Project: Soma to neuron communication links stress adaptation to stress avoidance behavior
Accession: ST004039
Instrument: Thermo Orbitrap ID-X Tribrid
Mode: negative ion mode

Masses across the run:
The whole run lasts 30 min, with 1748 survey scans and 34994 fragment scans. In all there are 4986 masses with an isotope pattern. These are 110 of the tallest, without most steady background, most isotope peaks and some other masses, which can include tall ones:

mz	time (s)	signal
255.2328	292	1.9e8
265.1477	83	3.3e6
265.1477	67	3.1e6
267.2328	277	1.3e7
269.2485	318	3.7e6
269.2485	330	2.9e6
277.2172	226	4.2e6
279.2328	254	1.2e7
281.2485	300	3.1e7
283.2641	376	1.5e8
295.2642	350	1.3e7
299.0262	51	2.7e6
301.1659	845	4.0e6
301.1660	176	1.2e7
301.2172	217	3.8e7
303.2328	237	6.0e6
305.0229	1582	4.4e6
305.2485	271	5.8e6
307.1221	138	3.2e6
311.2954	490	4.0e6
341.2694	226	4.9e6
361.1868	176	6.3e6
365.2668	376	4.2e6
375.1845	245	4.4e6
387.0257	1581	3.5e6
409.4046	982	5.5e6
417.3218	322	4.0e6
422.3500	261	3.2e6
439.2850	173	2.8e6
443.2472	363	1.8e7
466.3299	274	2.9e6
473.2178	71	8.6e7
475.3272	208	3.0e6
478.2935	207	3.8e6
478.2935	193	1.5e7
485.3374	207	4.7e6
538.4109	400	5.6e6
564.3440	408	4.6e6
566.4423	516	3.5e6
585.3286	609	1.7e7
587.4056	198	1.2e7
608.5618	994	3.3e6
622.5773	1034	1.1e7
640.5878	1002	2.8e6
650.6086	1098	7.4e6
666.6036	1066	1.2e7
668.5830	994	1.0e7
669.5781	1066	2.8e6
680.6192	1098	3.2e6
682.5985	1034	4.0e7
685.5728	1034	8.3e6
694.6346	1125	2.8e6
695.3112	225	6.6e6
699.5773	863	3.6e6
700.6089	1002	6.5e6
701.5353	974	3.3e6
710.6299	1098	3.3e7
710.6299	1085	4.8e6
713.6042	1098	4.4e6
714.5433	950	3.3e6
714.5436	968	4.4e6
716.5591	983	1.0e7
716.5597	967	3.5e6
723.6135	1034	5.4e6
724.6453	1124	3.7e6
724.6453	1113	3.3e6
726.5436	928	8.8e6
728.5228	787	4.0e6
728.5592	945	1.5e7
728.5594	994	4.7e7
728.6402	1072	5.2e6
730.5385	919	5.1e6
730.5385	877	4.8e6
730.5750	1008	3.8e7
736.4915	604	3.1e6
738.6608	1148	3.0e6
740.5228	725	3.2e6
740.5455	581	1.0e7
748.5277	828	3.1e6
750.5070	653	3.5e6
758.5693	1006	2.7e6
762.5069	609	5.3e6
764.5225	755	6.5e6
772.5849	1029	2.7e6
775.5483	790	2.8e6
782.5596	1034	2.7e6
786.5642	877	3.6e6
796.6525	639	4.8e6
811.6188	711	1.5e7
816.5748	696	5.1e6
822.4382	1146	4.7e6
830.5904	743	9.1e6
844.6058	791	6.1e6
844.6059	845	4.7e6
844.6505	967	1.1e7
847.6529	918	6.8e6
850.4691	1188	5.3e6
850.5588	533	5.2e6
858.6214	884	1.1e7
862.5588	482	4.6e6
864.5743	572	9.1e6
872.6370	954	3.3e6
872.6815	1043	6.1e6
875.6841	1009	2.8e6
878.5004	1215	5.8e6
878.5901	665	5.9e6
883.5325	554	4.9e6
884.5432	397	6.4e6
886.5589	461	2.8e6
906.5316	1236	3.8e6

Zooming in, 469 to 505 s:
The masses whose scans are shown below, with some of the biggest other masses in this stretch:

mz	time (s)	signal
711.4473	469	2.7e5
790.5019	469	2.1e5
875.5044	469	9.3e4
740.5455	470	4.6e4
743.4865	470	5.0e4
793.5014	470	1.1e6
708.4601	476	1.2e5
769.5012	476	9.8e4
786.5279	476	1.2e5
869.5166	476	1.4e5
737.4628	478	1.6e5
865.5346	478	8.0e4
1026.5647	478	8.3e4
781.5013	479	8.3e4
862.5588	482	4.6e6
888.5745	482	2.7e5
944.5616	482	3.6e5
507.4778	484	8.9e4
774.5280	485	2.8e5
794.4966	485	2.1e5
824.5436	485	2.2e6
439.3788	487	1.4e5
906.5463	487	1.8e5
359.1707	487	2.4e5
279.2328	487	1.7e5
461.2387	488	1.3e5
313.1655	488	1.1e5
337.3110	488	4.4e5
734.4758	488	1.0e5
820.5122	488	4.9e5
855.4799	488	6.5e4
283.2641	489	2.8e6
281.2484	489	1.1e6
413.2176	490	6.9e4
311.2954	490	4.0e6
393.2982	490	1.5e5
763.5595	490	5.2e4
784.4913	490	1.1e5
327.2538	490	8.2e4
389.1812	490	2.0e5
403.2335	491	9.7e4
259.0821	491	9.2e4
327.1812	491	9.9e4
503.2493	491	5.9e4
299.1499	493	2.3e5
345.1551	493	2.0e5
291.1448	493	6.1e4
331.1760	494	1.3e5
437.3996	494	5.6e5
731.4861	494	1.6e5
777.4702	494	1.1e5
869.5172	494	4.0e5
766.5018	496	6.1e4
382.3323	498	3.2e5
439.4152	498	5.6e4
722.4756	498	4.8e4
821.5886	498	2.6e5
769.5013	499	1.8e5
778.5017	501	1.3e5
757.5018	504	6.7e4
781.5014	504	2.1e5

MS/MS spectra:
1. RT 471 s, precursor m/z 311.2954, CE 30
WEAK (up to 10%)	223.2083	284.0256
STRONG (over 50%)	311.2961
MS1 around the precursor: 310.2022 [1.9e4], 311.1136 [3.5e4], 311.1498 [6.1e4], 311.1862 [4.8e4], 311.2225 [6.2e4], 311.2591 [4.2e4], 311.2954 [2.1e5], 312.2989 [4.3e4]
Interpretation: Ion formula C20H39O2-; adduct and structure open. This scan alone may not settle the call. The spectrum may be mixed.

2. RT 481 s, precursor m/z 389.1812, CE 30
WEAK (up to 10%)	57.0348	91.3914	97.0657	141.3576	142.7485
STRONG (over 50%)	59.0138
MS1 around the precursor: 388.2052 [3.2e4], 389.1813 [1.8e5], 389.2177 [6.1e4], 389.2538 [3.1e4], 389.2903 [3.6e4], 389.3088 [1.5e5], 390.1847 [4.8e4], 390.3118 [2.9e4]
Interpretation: Ion formula C18H29O9-; adduct and structure open. The spectrum may be mixed.
Annotated peaks:
- 97.0657 = C6H9O-
- 59.0138 = C2H3O2-
- 57.0348 = C3H5O-

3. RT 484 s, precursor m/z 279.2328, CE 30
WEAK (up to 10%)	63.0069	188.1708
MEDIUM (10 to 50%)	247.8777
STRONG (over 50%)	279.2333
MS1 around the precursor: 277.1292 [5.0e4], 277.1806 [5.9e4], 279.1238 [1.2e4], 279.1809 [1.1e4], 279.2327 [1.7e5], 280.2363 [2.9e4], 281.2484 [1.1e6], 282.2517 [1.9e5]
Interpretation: Best ion formula, uncertain: C18H31O2-. Another ion of the same compound would help confirm this.

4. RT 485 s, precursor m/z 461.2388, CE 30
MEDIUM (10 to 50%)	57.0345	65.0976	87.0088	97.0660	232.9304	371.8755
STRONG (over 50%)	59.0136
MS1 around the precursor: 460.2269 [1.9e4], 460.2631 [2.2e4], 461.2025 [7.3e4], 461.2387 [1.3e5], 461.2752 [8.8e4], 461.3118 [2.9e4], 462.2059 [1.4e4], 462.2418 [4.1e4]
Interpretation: Best ion formula, uncertain: C22H37O10-. The spectrum may be mixed.
Annotated peaks:
- 97.0660 = C6H9O-
- 87.0088 = C3H3O3-
- 59.0136 = C2H3O2-
- 57.0345 = C3H5O-

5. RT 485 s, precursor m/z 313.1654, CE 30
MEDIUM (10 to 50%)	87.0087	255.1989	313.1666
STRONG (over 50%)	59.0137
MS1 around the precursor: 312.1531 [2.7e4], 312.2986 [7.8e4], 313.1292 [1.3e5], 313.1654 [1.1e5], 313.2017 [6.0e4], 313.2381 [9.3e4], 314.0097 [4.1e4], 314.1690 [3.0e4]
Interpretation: Best ion formula, uncertain: C16H25O6-. The spectrum may be mixed.
Annotated peaks:
- 313.1666 = precursor
- 87.0087 = C3H3O3-
- 59.0137 = C2H3O2-

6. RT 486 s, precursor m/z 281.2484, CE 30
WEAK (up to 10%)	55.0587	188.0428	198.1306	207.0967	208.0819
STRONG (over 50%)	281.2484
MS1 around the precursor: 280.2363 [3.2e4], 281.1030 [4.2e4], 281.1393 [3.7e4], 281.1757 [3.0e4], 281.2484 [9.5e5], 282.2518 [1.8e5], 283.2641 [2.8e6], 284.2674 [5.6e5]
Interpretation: Ion formula C18H33O2-; adduct and structure open. This scan alone may not settle the call.

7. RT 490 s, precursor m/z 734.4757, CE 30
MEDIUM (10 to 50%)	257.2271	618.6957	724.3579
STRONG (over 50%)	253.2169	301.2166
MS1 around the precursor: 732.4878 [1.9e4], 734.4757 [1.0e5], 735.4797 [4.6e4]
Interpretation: Ion C41H69NO8P-, likely [M-H]- of C41H70NO8P; structure open.
Annotated peaks:
- 301.2166 = C20H29O2-
- 257.2271 = C19H29-
- 253.2169 = C16H29O2-

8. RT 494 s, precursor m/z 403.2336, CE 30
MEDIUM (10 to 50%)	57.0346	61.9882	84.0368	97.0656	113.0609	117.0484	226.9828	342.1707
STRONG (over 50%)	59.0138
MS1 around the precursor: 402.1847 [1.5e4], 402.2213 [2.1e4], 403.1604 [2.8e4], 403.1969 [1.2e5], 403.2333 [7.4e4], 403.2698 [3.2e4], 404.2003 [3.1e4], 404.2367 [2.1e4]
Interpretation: Ion formula C20H35O8-; adduct and structure open.
Annotated peaks:
- 113.0609 = C6H9O2-
- 97.0656 = C6H9O-
- 59.0138 = C2H3O2-
- 57.0346 = C3H5O-

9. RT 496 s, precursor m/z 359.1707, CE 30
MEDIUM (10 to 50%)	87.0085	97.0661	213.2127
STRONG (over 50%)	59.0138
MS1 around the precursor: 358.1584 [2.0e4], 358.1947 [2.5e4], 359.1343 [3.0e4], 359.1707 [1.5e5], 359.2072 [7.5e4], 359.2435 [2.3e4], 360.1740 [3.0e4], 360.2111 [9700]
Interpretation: Ion formula C17H27O8-; adduct and structure open.
Annotated peaks:
- 97.0661 = C6H9O-
- 87.0085 = C3H3O3-
- 59.0138 = C2H3O2-

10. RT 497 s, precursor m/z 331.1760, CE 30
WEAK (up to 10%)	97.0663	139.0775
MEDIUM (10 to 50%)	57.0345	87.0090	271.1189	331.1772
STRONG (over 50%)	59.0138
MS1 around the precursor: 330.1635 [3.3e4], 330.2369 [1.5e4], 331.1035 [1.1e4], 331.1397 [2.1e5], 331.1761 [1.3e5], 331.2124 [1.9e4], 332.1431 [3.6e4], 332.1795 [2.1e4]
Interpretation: Ion formula C16H27O7-; adduct and structure open.
Annotated peaks:
- 331.1772 = precursor
- 271.1189 = C13H19O6-
- 97.0663 = C6H9O-
- 87.0090 = C3H3O3-
- 59.0138 = C2H3O2-
- 57.0345 = C3H5O-

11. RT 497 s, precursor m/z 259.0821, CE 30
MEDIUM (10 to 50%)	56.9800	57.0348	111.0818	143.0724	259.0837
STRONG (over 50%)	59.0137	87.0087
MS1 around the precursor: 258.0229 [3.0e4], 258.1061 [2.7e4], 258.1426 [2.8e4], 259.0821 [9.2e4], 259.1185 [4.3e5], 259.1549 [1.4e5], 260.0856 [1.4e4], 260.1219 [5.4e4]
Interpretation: Ion formula C11H15O7-; adduct and structure open.
Annotated peaks:
- 259.0837 = precursor
- 111.0818 = C7H11O-
- 87.0087 = C3H3O3-
- 59.0137 = C2H3O2-
- 57.0348 = C3H5O-

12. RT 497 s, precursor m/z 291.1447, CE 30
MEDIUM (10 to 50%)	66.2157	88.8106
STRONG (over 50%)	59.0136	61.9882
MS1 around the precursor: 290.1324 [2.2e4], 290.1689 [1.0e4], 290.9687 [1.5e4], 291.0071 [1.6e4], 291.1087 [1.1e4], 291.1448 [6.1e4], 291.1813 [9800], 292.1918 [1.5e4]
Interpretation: Ion formula C13H23O7-; adduct and structure open. Another ion of the same compound would help confirm this. Much of the strong signal is not assigned to this ion. The spectrum may be mixed.

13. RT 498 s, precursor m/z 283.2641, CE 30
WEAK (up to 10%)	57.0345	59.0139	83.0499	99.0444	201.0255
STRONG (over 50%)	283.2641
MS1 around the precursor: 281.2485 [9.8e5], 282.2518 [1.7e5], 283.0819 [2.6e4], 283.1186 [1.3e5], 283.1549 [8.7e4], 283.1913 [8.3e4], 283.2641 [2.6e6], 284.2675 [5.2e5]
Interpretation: Ion formula C18H35O2-; adduct and structure open. Class: Fatty Acyls. May be an in-source fragment.
Annotated peaks:
- 283.2641 = precursor
- 99.0444 = C5H7O2-
- 83.0499 = C5H7O-
- 59.0139 = C2H3O2-
- 57.0345 = C3H5O-

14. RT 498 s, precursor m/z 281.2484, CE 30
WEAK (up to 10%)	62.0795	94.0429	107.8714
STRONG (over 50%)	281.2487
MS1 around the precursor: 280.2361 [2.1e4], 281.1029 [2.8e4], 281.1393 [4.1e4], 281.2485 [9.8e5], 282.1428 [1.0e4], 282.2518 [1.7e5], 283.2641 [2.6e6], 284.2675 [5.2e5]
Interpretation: Best ion formula, uncertain: C18H33O2-. This scan alone may not settle the call.

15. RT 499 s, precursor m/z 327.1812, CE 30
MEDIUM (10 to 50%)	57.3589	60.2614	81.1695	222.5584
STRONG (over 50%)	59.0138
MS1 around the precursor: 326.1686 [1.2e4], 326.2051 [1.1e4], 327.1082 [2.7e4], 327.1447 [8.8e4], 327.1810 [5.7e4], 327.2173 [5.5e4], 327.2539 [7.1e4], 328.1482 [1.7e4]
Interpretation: Ion formula C17H27O6-; adduct and structure open. This scan alone may not settle the call. The spectrum may be mixed.

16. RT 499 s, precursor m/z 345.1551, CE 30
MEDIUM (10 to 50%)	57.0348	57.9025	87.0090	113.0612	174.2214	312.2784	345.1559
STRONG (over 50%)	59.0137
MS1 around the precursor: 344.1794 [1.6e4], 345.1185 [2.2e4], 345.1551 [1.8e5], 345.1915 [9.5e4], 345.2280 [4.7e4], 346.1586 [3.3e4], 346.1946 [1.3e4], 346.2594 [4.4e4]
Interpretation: Ion formula C16H25O8-; adduct and structure open.
Annotated peaks:
- 345.1559 = precursor
- 113.0612 = C6H9O2-
- 87.0090 = C3H3O3-
- 59.0137 = C2H3O2-
- 57.0348 = C3H5O-

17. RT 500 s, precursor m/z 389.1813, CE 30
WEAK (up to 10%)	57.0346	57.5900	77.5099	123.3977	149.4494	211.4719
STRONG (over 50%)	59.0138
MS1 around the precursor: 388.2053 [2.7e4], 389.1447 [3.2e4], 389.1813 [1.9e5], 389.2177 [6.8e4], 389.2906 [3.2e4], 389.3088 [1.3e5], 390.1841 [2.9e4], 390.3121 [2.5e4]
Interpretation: Ion formula C18H29O9-; adduct and structure open. The spectrum may be mixed.
Annotated peaks:
- 59.0138 = C2H3O2-
- 57.0346 = C3H5O-

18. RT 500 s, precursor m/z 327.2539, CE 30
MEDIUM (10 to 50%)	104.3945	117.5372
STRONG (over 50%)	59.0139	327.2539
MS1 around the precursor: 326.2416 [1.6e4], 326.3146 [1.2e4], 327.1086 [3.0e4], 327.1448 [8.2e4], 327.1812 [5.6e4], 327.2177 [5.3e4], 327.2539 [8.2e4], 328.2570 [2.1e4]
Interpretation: Ion formula C19H35O4-; adduct and structure open. This scan alone may not settle the call. The spectrum may be mixed.
Annotated peaks:
- 327.2539 = precursor
- 59.0139 = C2H3O2-

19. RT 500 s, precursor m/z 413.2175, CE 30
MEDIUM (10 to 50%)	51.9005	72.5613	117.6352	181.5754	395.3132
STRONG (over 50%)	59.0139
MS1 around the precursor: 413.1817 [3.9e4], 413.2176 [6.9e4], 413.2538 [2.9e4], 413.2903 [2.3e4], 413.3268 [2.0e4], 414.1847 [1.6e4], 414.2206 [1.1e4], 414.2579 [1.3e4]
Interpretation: Best ion formula, uncertain: C21H33O8-. Much of the strong signal is not assigned to this ion. The spectrum may be mixed.

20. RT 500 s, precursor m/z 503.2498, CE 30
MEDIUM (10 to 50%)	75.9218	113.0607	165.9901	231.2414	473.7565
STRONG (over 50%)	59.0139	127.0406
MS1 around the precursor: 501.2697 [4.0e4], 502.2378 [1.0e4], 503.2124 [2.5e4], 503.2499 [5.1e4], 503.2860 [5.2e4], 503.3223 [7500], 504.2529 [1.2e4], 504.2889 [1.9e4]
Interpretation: Best ion formula, uncertain: C24H39O11-. Another ion of the same compound would help confirm this. The spectrum may be mixed.
Annotated peaks:
- 127.0406 = C6H7O3-
- 113.0607 = C6H9O2-
- 59.0139 = C2H3O2-

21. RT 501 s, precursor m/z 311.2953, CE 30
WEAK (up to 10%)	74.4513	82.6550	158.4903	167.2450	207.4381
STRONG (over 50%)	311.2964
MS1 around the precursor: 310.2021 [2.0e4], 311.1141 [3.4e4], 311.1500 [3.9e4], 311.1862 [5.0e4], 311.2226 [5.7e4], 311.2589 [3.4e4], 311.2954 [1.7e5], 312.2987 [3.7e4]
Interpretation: Best ion formula, uncertain: C20H39O2-. This scan alone may not settle the call. The spectrum may be mixed.

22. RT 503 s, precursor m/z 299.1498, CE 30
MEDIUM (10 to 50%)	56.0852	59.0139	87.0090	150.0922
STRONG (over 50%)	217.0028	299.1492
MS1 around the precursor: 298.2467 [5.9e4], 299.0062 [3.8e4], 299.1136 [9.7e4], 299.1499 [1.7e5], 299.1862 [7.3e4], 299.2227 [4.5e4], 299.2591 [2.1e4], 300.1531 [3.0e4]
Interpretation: Best ion formula, uncertain: C15H23O6-. This scan alone may not settle the call. The spectrum may be mixed.

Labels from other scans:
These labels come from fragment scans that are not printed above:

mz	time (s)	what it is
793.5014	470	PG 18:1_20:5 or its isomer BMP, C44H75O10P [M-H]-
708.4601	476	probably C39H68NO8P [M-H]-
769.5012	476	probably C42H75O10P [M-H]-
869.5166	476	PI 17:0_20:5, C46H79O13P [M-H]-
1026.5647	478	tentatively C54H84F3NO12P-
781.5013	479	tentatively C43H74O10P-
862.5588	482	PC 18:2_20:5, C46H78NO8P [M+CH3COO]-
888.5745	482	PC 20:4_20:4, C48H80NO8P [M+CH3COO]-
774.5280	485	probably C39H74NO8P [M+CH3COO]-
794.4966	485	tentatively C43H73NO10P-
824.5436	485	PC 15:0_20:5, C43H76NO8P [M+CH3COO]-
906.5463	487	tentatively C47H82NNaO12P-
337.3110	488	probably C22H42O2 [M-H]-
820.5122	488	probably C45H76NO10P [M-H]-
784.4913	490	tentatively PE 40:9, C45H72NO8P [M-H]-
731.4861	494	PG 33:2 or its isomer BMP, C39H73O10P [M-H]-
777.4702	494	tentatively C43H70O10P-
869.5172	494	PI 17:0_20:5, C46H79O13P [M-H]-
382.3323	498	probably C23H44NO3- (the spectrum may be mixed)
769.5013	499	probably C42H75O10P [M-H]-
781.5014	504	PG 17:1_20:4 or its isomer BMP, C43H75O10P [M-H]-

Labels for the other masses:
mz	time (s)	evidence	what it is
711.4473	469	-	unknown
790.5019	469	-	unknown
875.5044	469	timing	probably [M-H+CH3COONa]- of the molecule that gives 793.5014 (PG 18:1_20:5 or its isomer BMP)
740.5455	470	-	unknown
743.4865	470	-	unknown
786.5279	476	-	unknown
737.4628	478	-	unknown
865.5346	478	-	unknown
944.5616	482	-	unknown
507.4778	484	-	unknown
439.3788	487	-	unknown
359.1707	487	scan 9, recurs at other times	C17H27O8- (perhaps background, or a peak's tail)
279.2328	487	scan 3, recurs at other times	tentatively C18H31O2- (perhaps background, or a peak's tail)
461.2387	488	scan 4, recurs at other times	tentatively C22H37O10- (the spectrum may be mixed) (perhaps background, or a peak's tail)
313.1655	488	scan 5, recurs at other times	tentatively C16H25O6- (the spectrum may be mixed) (perhaps background, or a peak's tail)
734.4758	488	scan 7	probably C41H70NO8P [M-H]-
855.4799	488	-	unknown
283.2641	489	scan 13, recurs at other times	C18H35O2- (perhaps background, or a peak's tail)
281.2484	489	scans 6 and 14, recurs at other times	probably C18H33O2- (perhaps background, or a peak's tail)
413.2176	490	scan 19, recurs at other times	tentatively C21H33O8- (the spectrum may be mixed) (perhaps background, or a peak's tail)
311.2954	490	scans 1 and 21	probably C20H39O2- (the spectrum may be mixed)
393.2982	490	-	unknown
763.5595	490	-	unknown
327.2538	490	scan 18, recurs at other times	probably C19H35O4- (the spectrum may be mixed) (perhaps background, or a peak's tail)
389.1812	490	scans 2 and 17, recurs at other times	C18H29O9- (the spectrum may be mixed) (perhaps background, or a peak's tail)
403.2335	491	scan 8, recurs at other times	C20H35O8- (perhaps background, or a peak's tail)
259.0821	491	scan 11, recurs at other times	C11H15O7- (perhaps background, or a peak's tail)
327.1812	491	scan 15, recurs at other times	probably C17H27O6- (the spectrum may be mixed) (perhaps background, or a peak's tail)
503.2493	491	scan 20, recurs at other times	tentatively C24H39O11- (the spectrum may be mixed) (perhaps background, or a peak's tail)
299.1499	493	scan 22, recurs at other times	tentatively C15H23O6- (the spectrum may be mixed) (perhaps background, or a peak's tail)
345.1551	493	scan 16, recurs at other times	C16H25O8- (perhaps background, or a peak's tail)
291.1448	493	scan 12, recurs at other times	probably C13H23O7- (the spectrum may be mixed) (perhaps background, or a peak's tail)
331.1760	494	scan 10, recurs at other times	C16H27O7- (perhaps background, or a peak's tail)
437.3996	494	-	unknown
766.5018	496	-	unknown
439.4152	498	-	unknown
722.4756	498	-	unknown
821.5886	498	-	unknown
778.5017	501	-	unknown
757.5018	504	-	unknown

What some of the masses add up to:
- At 470 s, 2 masses probably come from one molecule, PG 18:1_20:5 or its isomer BMP (C44H75O10P): 793.5014 [M-H]- and 875.5044 [M-H+CH3COONa]-.